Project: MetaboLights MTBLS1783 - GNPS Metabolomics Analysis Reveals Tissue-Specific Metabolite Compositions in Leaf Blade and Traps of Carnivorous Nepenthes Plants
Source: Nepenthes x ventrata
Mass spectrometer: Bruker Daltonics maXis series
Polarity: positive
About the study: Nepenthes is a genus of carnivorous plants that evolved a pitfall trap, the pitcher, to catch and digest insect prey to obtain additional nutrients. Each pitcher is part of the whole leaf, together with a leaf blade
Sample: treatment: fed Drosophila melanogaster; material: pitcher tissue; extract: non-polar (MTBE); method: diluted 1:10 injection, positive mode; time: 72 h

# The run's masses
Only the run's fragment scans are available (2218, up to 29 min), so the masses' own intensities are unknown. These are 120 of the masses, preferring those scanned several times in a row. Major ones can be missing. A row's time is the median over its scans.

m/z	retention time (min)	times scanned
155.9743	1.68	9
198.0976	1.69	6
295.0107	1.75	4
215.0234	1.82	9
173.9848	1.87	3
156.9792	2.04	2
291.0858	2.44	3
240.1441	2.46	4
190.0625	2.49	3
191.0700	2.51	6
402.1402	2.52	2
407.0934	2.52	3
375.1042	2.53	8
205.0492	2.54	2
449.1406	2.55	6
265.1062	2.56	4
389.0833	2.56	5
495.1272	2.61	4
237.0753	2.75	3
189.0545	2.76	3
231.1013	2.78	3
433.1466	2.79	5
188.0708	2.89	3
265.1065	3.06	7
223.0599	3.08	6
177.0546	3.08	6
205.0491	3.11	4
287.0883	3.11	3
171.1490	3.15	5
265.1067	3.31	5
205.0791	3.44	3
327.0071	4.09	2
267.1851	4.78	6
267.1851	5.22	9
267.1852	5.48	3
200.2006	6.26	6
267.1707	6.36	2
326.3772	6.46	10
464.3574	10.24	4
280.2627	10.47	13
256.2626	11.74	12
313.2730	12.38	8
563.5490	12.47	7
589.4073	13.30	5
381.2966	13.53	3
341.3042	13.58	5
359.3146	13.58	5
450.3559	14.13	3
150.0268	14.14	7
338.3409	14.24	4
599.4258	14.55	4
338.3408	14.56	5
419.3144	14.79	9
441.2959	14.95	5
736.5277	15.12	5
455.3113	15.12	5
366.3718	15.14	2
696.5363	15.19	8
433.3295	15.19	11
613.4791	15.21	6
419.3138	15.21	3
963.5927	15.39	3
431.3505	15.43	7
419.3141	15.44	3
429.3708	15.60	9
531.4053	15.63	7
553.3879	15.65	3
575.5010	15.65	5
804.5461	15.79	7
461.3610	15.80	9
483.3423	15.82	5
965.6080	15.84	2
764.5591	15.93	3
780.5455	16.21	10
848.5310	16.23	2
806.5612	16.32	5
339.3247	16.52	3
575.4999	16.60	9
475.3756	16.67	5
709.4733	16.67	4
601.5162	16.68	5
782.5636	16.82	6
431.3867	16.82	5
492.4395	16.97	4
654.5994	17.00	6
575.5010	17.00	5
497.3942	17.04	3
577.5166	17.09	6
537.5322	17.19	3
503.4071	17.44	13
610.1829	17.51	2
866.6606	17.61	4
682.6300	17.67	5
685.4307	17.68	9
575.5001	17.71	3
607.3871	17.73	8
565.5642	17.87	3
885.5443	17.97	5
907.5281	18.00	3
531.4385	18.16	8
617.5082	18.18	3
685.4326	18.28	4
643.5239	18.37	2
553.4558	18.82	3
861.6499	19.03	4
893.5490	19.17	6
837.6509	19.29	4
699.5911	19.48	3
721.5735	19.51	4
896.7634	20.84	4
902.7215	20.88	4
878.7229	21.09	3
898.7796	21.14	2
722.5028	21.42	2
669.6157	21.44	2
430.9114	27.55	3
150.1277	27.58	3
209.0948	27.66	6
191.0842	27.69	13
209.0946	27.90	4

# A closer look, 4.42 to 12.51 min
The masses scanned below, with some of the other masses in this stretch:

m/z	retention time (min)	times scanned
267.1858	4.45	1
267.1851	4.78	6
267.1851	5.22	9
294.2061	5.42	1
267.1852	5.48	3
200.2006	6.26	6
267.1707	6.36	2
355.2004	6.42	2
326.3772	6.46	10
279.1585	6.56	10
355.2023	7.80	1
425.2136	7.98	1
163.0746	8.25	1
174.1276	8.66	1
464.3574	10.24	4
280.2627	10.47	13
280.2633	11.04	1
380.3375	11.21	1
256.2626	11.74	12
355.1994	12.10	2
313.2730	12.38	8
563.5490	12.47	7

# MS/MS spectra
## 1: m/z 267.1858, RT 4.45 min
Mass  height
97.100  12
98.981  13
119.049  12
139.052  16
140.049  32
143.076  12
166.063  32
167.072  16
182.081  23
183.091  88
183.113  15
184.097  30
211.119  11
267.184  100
Peaks explained: 183.091 C12H11N2+, 166.063 C12H8N+. Ion C18H23N2+, likely [M+H]+ of C18H22N2; structure open.

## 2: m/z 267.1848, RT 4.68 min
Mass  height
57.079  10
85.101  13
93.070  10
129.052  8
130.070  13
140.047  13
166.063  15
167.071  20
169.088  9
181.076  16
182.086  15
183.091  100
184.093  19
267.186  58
Ion C18H23N2+, likely [M+H]+ of C18H22N2; structure open.

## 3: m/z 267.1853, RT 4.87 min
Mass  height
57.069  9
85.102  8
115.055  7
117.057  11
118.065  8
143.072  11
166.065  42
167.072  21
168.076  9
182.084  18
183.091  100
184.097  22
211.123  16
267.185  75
Losses from the precursor: C4H8 to 211.123. Assigned product ions: 211.123 C14H15N2+, 183.091 C12H11N2+, 166.065 C12H8N+, 118.065 C8H8N+, 85.102 C6H13+, 57.069 C4H9+. Ion C18H23N2+, likely [M+H]+ of C18H22N2; structure open.
Ranked candidates for C18H22N2 [M+H]+: CC(C)CC(C)N=C1C=CC(=Nc2ccccc2)C=C1 (0.15) | CC(N=C1C=CC(=Nc2ccccc2)C=C1)C(C)(C)C (in silico) (0.05) | CC(N=C1C=CC(=C2C=CC(=N)C=C2)C=C1)C(C)(C)C (in silico) (0.05) | not listed (0.75)

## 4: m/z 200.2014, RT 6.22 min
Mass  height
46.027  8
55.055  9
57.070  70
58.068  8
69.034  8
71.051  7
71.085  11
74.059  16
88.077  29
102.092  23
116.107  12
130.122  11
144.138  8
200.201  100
Losses from the precursor: C4H8 to 144.138. Assigned ions: 102.092 C5H12NO+, 88.077 C4H10NO+, 57.070 C4H9+. Likely Dodecanamide, CCCCCCCCCCCC(N)=O or a close isomer (C12H25NO, [M+H]+).

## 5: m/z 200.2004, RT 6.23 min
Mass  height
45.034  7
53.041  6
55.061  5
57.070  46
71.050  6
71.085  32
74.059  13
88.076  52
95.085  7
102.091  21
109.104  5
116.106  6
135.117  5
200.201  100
Peaks explained: 102.091 C5H12NO+, 88.076 C4H10NO+, 74.059 C3H8NO+, 71.085 C5H11+, 57.070 C4H9+, 45.034 C2H5O+. Likely Dodecanamide, CCCCCCCCCCCC(N)=O or a close isomer (C12H25NO, [M+H]+). Likely class: Fatty Acyls.

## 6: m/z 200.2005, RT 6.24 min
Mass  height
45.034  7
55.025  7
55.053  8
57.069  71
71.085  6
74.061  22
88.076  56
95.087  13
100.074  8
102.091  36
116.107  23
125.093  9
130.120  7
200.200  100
Likely Dodecanamide, CCCCCCCCCCCC(N)=O or a close isomer (C12H25NO, [M+H]+).

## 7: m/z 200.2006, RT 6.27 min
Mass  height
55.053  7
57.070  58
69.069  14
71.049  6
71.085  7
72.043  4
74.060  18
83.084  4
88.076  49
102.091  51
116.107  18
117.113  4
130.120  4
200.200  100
Likely Dodecanamide, CCCCCCCCCCCC(N)=O or a close isomer (C12H25NO, [M+H]+).

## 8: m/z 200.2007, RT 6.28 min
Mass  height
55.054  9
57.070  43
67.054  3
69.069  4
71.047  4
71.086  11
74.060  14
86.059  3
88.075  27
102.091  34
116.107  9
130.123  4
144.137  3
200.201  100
Peaks explained: 102.091 C5H12NO+, 88.075 C4H10NO+, 74.060 C3H8NO+, 71.086 C5H11+, 57.070 C4H9+, 55.054 C4H7+. Likely Dodecanamide, CCCCCCCCCCCC(N)=O or a close isomer (C12H25NO, [M+H]+). Likely class: Fatty Acyls.

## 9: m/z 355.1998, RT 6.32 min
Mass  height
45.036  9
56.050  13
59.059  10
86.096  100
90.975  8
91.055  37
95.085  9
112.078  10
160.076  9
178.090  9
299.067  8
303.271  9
Fragment formulas: 160.076 C10H10NO+, 95.085 C7H11+, 91.055 C7H7+, 86.096 C5H12N+, 59.059 C2H7N2+, 56.050 C3H6N+. The ion is C21H27N2O3+.

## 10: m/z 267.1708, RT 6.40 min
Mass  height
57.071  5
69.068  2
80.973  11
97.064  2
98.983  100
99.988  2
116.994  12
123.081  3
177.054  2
Peaks explained: 98.983 H4O4P+, 80.973 H2O3P+, 57.071 C4H9+. Tentatively Tributyl phosphate, CCCCOP(=O)(OCCCC)OCCCC or a related isomer (C12H27O4P, [M+H]+).
Ranked candidates for C12H27O4P [M+H]+: Tributyl phosphate, CCCCOP(=O)(OCCCC)OCCCC (0.45) | Triisobutyl phosphate, CC(C)COP(=O)(OCC(C)C)OCC(C)C (0.13) | not listed (0.42)

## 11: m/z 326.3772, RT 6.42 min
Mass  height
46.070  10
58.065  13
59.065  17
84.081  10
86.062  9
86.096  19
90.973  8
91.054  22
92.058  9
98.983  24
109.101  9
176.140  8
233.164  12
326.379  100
The ion is C22H48N+. This scan alone may not settle the call.

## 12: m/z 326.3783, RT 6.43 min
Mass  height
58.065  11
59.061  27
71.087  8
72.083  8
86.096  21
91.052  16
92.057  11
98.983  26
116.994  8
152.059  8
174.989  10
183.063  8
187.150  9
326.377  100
The ion is C22H48N+. This scan alone may not settle the call.

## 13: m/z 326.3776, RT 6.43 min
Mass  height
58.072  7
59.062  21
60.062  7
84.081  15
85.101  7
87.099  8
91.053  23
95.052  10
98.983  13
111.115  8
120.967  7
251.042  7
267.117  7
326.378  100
Ion formula probably C22H48N+.

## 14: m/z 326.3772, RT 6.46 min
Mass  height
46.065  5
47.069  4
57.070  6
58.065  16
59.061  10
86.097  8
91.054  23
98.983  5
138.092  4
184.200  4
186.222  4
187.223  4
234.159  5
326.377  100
The ion is C22H48N+.

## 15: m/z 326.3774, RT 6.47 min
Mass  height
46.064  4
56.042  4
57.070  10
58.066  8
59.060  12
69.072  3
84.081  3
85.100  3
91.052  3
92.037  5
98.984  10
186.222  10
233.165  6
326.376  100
Ion formula probably C22H48N+.

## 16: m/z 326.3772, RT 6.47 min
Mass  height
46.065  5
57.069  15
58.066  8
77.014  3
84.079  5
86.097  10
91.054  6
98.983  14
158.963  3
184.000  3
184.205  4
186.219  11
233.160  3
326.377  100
Assigned product ions: 186.219 C12H28N+, 184.205 C12H26N+, 86.097 C5H12N+, 58.066 C3H8N+, 57.069 C4H9+, 46.065 C2H8N+. Ion formula probably C22H48N+. Likely class: Organonitrogen compounds.

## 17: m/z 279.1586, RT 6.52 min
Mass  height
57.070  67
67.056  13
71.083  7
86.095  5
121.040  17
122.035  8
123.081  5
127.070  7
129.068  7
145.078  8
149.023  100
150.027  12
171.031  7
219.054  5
Ion C16H23O4+, likely [M+H]+ of C16H22O4; structure open. This scan alone may not settle the call.
Ranked candidates for C16H22O4 [M+H]+: Diisobutyl phthalate, CC(C)COC(=O)c1ccccc1C(=O)OCC(C)C (0.12) | Dibutyl phthalate, CCCCOC(=O)c1ccccc1C(=O)OCCCC (0.04) | Butyl isobutyl phthalate, CCCCOC(=O)c1ccccc1C(=O)OCC(C)C (0.03) | not listed (0.81)

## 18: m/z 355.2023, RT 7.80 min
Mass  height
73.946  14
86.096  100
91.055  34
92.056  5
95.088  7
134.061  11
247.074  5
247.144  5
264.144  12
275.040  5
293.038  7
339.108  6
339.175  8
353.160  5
The ion is C21H27N2O3+.

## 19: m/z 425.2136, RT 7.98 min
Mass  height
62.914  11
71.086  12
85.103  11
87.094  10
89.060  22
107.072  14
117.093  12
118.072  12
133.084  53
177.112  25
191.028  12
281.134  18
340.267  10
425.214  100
Small ions: 89.060 C4H9O2+, 71.086 C5H11+. Commonly read as 89.060 (polyethylene glycol unit), though other structures fit. No confident formula. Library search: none.

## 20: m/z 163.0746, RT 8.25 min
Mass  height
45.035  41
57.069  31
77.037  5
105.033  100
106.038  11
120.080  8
Assigned ions: 105.033 C7H5O+, 45.035 C2H5O+. Ion C10H11O2+, likely [M+H]+ of C10H10O2; structure open.
Ranked candidates for C10H10O2 [M+H]+: Benzoylacetone, CC(=O)CC(=O)c1ccccc1 (0.19) | Allyl benzoate, C=CCOC(=O)c1ccccc1 (0.14) | cyclopropyl benzoate, O=C(OC1CC1)c1ccccc1 (0.04) | not listed (0.63)

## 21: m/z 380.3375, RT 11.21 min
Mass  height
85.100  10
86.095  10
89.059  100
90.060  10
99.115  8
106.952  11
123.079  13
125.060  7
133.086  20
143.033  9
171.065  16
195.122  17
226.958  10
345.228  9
Peaks explained: 195.122 C8H19O5+, 123.079 C8H11O+. Tentatively 3,6,9,12-Tetraoxatetracosan-1-ol, CCCCCCCCCCCCOCCOCCOCCOCCO or a related isomer (C20H42O5, [M+NH4]+).

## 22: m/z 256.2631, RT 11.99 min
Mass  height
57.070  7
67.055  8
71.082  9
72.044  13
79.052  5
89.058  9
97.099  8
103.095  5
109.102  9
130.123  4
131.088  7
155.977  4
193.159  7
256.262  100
Assigned ions: 109.102 C8H13+, 72.044 C3H6NO+. Ion formula probably C16H34NO+.

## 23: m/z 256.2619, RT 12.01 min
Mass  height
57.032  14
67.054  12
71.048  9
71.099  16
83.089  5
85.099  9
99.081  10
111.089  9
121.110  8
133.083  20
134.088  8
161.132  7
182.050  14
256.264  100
The ion is C16H34NO+. This scan alone may not settle the call.

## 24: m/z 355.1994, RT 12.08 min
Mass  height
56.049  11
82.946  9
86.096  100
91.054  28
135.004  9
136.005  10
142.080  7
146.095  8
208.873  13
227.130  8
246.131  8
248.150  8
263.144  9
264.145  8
The ion is C21H27N2O3+. This scan alone may not settle the call.

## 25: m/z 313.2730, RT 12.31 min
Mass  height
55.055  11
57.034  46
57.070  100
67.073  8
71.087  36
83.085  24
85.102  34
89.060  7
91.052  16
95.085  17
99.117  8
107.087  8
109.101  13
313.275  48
Probably MG 16:0, C19H38O4, as [M+H-H2O]+.

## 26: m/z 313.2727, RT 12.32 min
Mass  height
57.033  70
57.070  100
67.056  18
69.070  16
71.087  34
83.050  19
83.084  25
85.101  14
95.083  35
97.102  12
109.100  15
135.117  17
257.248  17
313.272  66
Probably MG 16:0, C19H38O4, as [M+H-H2O]+.

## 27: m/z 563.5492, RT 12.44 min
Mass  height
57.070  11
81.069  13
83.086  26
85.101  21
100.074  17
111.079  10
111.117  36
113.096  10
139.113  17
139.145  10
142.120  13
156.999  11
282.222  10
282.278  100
Ion formula probably C36H71N2O2+.

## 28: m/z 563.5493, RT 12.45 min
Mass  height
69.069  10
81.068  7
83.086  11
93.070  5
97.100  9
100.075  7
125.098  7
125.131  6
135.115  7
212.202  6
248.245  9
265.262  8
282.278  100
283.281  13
Assigned product ions: 282.278 C18H36NO+, 83.086 C6H11+, 69.069 C5H9+. Ion formula probably C36H71N2O2+.

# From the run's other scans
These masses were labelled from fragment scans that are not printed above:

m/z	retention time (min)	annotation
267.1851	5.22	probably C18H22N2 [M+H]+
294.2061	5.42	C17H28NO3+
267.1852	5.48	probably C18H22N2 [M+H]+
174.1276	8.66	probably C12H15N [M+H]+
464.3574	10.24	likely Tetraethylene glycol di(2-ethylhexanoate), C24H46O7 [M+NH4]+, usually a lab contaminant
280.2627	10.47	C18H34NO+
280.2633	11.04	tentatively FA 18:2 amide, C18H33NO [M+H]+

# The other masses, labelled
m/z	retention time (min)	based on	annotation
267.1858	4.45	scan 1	probably C18H22N2 [M+H]+
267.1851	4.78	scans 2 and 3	probably C18H22N2 [M+H]+
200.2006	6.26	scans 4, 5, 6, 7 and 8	likely Dodecanamide or an isomer, C12H25NO [M+H]+, usually a lab contaminant
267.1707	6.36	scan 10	tentatively Tributyl phosphate or an isomer, C12H27O4P [M+H]+, usually a lab contaminant
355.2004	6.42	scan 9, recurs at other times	C21H27N2O3+ (perhaps background, or a peak's tail)
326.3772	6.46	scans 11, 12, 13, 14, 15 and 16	probably C22H48N+
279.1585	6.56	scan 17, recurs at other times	probably C16H22O4 [M+H]+ (perhaps background, or a peak's tail)
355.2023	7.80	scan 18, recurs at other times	C21H27N2O3+ (perhaps background, or a peak's tail)
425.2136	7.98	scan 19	unlabelled
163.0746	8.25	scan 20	probably C10H10O2 [M+H]+
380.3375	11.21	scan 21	tentatively 3,6,9,12-Tetraoxatetracosan-1-ol or an isomer, C20H42O5 [M+NH4]+, usually a lab contaminant
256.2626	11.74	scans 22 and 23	tentatively C16H34NO+
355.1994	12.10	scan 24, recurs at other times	probably C21H27N2O3+ (perhaps background, or a peak's tail)
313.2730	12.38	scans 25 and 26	likely MG 16:0, C19H38O4 [M+H-H2O]+
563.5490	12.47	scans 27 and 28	tentatively C36H71N2O2+